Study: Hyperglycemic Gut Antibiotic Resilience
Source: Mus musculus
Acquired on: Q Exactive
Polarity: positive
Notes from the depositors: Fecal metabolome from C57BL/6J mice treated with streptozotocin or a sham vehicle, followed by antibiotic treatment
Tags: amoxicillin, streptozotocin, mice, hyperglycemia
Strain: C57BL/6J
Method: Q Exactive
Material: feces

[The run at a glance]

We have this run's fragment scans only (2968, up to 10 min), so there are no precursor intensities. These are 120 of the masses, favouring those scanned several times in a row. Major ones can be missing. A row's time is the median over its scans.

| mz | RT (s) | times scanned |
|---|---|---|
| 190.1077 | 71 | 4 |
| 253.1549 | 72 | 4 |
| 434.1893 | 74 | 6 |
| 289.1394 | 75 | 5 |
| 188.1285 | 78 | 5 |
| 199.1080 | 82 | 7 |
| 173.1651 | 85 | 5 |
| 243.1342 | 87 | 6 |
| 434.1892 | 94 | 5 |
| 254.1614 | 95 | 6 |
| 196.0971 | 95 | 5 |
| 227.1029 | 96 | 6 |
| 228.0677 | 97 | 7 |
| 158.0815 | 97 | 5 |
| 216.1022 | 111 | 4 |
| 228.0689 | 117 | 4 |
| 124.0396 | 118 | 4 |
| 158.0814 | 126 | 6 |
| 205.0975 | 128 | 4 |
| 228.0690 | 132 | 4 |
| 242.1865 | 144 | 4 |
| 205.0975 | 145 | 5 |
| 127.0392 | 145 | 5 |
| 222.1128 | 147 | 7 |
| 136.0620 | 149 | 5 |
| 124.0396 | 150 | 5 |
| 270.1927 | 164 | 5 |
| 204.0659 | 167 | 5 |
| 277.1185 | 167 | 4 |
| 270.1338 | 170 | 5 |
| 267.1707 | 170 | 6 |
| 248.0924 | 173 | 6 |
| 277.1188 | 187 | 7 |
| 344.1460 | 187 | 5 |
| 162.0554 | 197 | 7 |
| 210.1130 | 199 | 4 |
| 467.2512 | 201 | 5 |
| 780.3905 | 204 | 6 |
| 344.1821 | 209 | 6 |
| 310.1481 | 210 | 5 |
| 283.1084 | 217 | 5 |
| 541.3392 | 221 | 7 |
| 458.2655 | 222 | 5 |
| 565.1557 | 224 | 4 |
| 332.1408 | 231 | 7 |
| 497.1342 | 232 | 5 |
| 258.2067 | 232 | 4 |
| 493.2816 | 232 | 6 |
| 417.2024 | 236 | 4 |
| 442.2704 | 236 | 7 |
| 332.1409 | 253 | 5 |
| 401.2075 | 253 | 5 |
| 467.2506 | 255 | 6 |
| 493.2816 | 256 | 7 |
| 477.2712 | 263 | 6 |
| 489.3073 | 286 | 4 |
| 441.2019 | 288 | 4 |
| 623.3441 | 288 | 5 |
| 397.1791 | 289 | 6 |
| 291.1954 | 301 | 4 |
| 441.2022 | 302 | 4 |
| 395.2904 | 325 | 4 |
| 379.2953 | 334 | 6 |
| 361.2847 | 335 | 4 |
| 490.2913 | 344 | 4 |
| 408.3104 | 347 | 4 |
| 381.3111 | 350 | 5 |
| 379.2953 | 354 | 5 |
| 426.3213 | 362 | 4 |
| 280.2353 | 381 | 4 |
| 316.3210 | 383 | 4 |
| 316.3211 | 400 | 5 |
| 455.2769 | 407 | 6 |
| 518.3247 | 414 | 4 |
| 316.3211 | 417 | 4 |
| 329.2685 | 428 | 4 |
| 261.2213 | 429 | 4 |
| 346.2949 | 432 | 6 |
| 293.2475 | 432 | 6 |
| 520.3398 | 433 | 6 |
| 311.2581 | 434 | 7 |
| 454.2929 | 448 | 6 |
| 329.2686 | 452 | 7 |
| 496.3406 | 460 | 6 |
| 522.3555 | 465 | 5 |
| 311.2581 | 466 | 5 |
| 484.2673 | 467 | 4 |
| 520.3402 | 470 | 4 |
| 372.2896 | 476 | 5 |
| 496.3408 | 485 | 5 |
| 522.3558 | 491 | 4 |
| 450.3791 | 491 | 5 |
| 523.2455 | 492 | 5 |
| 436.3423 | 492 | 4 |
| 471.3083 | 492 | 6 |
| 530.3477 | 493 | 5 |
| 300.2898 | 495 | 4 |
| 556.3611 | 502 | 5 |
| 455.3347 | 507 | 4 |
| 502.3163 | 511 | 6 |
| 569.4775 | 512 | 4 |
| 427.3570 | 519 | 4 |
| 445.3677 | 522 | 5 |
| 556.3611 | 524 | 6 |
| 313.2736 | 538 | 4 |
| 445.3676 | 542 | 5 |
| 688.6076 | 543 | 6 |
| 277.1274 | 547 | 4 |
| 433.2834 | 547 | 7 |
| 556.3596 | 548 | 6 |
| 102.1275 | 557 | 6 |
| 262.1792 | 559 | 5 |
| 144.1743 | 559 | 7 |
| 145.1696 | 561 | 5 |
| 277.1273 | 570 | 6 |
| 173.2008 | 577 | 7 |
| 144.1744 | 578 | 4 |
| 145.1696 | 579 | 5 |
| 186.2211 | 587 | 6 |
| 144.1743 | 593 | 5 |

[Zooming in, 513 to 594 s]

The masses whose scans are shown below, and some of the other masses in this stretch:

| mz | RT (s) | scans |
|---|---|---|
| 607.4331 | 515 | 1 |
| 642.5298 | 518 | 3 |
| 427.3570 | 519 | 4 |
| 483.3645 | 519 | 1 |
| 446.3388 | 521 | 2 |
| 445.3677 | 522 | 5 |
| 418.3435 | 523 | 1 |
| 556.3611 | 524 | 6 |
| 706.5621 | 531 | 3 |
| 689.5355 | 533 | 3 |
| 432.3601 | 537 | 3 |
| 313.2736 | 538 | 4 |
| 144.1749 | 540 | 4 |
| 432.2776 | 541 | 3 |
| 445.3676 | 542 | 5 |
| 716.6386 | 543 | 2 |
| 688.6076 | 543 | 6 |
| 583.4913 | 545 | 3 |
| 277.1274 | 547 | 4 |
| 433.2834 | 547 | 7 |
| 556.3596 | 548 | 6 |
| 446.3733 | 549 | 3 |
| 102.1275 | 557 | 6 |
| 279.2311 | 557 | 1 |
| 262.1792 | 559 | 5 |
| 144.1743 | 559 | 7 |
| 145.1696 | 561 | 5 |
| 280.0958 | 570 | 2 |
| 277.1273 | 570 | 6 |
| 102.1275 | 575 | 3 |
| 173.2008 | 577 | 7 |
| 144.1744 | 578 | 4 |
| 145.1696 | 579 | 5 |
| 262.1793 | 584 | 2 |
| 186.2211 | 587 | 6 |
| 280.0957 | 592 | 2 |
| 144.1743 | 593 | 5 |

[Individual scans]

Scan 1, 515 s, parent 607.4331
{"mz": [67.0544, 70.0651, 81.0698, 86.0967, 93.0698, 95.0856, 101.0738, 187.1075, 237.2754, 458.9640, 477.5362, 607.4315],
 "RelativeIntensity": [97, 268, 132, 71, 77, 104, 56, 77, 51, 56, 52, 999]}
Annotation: Small ions: 95.0856 C7H11+, 93.0698 C7H9+, 86.0967 C5H12N+, 81.0698 C6H9+, 70.0651 C4H8N+, 67.0544 C5H7+. Possible markers: 86.0967 (leucine or isoleucine immonium), 70.0651 (proline immonium). Candidate ion formulas, none certain: C34H59N2O7+ 0.25.

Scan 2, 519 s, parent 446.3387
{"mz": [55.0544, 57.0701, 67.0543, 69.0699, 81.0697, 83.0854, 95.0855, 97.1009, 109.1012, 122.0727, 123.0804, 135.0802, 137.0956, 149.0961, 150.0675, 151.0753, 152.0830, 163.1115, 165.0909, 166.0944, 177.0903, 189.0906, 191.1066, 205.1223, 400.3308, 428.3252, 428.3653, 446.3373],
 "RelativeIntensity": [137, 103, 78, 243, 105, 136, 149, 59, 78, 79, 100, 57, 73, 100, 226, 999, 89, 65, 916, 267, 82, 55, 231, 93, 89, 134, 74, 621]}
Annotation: Candidate ion formulas, none certain: C26H44N3O3+ 0.81. Top candidate: [M+H]+ of C26H43N3O3. If C26H44N3O3+: assigned ions: 428.3252 C26H42N3O2+, 400.3308 C25H42N3O+, 205.1223 C13H17O2+, 191.1066 C12H15O2+, 189.0906 C12H13O2+, 177.0903 C11H13O2+, 165.0909 C10H13O2+, 163.1115 C11H15O+, 151.0753 C9H11O2+, 149.0961 C10H13O+, 137.0956 C9H13O+, 135.0802 C9H11O+, 123.0804 C8H11O+, 109.1012 C8H13+, 97.1009 C7H13+, 95.0855 C7H11+, 83.0854 C6H11+, 81.0697 C6H9+, 69.0699 C5H9+, 67.0543 C5H7+, 57.0701 C4H9+, 55.0544 C4H7+.

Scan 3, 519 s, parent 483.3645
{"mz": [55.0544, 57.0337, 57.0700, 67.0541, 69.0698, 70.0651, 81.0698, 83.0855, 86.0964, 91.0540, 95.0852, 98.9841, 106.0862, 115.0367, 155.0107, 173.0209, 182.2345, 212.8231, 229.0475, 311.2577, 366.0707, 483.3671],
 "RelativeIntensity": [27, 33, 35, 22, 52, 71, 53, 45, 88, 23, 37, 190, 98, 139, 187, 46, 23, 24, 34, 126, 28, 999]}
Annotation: Small ions: 106.0862 C4H12NO2+, 95.0852 C7H11+, 91.0540 C7H7+, 86.0964 C5H12N+, 83.0855 C6H11+, 81.0698 C6H9+, 70.0651 C4H8N+, 69.0698 C5H9+, 67.0541 C5H7+, 57.0700 C4H9+, 57.0337 C3H5O+, 55.0544 C4H7+. Possible markers: 86.0964 (leucine or isoleucine immonium), 70.0651 (proline immonium).

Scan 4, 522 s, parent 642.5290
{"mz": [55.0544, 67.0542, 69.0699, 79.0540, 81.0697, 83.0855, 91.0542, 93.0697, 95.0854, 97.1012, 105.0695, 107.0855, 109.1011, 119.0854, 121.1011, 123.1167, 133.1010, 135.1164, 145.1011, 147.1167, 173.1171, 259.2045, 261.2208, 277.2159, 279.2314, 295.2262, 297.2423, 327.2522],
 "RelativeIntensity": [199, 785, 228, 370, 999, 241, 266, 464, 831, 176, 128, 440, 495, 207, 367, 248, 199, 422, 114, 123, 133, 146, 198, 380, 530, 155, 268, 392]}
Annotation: Tentative composition C37H72NO7+. (p = 0.52).
Fragment ions:
- 327.2522: C19H35O4+
- 297.2423: C18H33O3+
- 295.2262: C18H31O3+
- 279.2314: C18H31O2+
- 277.2159: C18H29O2+
- 261.2208: C18H29O+
- 259.2045: C18H27O+
- 173.1171: C9H17O3+
- 147.1167: C11H15+
- 145.1011: C11H13+
- 135.1164: C10H15+
- 133.1010: C10H13+
- 123.1167: C9H15+
- 121.1011: C9H13+
- 119.0854: C9H11+
- 109.1011: C8H13+
- 107.0855: C8H11+
- 105.0695: C8H9+
- 97.1012: C7H13+
- 95.0854: C7H11+
- 93.0697: C7H9+
- 91.0542: C7H7+
- 83.0855: C6H11+
- 81.0697: C6H9+
- 79.0540: C6H7+
- 69.0699: C5H9+
- 67.0542: C5H7+
- 55.0544: C4H7+

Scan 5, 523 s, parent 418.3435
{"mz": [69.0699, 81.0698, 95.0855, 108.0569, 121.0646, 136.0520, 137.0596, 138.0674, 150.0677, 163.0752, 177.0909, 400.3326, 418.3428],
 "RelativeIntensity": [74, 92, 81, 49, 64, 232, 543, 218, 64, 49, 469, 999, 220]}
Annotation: Precursor loses H2O to 400.3326. Candidate ion formulas, none certain: C25H44N3O2+ 0.88. Top candidate: [M+H]+ of C25H43N3O2. If C25H44N3O2+: fragments: 400.3326 C25H42N3O+, 177.0909 C11H13O2+, 163.0752 C10H11O2+, 137.0596 C8H9O2+, 121.0646 C8H9O+, 95.0855 C7H11+, 81.0698 C6H9+, 69.0699 C5H9+.

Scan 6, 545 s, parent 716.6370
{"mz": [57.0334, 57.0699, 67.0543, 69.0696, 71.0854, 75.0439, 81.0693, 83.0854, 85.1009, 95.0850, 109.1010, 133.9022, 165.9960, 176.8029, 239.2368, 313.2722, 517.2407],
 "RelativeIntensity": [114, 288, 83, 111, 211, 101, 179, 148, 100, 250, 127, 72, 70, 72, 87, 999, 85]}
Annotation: Small ions: 109.1010 C8H13+, 95.0850 C7H11+, 85.1009 C6H13+, 83.0854 C6H11+, 81.0693 C6H9+, 75.0439 C3H7O2+, 71.0854 C5H11+, 69.0696 C5H9+, 67.0543 C5H7+, 57.0699 C4H9+, 57.0334 C3H5O+. Candidate ion formulas, none certain: C42H86NO7+ 0.34.

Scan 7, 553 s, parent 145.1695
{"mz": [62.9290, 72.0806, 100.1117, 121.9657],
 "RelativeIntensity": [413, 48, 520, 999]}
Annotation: Likely formula C8H20N2 ([M+H]+, ion C8H21N2+). Much of the strong signal is not assigned to this ion.

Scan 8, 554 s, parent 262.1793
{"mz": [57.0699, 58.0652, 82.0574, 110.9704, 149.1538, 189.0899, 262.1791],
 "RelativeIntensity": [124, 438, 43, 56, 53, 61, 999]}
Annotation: Likely formula C16H23NO2 ([M+H]+, ion C16H24NO2+). (p = 0.82).
Ranked candidates for C16H25NO3 [M+H-H2O]+:
- 0.13 Axomadol, COc1cccc(C2(O)CC(O)CCC2CN(C)C)c1
- 0.87 something else
Fragment ions:
- 262.1791: C16H24NO2+ precursor
- 58.0652: C3H8N+
- 57.0699: C4H9+

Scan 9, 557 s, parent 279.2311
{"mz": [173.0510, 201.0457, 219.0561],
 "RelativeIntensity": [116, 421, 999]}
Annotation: Tentative composition C18H31O2+. A better scan would help confirm this.

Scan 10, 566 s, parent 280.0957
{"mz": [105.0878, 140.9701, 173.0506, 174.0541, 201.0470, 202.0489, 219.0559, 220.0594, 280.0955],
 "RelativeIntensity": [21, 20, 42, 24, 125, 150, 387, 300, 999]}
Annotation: Likely calcium adduct ion: CaC11H18N3O3+. (p = 0.67)

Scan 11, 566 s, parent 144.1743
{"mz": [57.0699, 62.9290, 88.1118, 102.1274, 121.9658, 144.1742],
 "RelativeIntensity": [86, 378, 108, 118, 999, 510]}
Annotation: Tentative composition C9H22N+. Much of the strong signal is not assigned to this ion.

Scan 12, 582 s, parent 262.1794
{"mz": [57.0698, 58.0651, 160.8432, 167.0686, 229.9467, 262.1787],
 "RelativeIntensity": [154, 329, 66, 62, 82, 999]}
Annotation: Ion formula C16H24NO2+; adduct and structure open. A better scan would help confirm this. (p = 0.96).
Fragment ions:
- 262.1787: C16H24NO2+ precursor
- 58.0651: C3H8N+
- 57.0698: C4H9+

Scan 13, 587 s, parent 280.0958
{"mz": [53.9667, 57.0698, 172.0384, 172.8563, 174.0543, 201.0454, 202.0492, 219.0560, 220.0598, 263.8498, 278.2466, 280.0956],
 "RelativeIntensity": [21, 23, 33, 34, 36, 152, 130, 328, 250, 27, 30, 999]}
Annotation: Likely calcium adduct ion: CaC11H18N3O3+. (p = 0.67)

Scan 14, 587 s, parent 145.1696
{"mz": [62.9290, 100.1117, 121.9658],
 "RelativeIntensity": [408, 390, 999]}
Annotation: Likely formula C8H20N2 ([M+H]+, ion C8H21N2+). Much of the strong signal is not assigned to this ion.

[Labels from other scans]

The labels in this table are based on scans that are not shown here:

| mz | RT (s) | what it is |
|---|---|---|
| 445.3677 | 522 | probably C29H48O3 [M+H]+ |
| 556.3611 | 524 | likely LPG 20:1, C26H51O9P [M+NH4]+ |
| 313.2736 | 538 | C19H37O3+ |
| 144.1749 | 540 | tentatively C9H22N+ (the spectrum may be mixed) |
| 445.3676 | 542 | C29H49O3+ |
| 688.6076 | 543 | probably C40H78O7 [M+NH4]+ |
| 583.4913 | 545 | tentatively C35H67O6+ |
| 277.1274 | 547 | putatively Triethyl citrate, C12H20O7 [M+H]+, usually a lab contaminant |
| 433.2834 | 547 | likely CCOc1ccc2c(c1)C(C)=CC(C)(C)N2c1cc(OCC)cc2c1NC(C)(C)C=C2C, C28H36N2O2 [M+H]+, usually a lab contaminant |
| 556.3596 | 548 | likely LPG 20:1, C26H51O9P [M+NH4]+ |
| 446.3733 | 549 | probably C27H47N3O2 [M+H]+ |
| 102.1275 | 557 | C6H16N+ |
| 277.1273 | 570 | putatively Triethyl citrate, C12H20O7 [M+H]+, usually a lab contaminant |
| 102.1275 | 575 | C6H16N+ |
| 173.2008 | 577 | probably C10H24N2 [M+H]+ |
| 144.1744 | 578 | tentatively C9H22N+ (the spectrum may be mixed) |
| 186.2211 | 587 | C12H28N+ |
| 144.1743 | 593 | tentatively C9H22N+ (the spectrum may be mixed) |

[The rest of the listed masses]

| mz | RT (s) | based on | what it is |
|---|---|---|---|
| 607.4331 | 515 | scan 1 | unlabelled |
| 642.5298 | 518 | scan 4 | tentatively C37H72NO7+ |
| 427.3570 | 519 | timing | probably [M+H-H2O]+ of the molecule that gives 445.3677 (C29H48O3) |
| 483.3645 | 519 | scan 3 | unlabelled |
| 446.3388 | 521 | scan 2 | unlabelled |
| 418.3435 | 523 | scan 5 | unlabelled |
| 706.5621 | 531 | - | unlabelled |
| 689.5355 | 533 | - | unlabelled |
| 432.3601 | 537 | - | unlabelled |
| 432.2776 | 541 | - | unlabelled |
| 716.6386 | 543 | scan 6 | unlabelled |
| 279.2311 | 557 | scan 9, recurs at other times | tentatively C18H31O2+ (perhaps background, or a peak's tail) |
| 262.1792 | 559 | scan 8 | probably C16H23NO2 [M+H]+ |
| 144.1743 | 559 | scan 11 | tentatively C9H22N+ (the spectrum may be mixed) |
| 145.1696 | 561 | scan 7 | probably C8H20N2 [M+H]+ (the spectrum may be mixed) |
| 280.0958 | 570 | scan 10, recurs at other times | probably a calcium adduct ion (perhaps background, or a peak's tail) |
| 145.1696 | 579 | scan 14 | probably C8H20N2 [M+H]+ (the spectrum may be mixed) |
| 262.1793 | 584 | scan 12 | probably C16H24NO2+ |
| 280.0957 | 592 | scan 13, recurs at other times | probably a calcium adduct ion (perhaps background, or a peak's tail) |

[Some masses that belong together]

- At 522 s, 2 masses probably come from one molecule, C29H48O3: 445.3677 [M+H]+ and 427.3570 [M+H-H2O]+.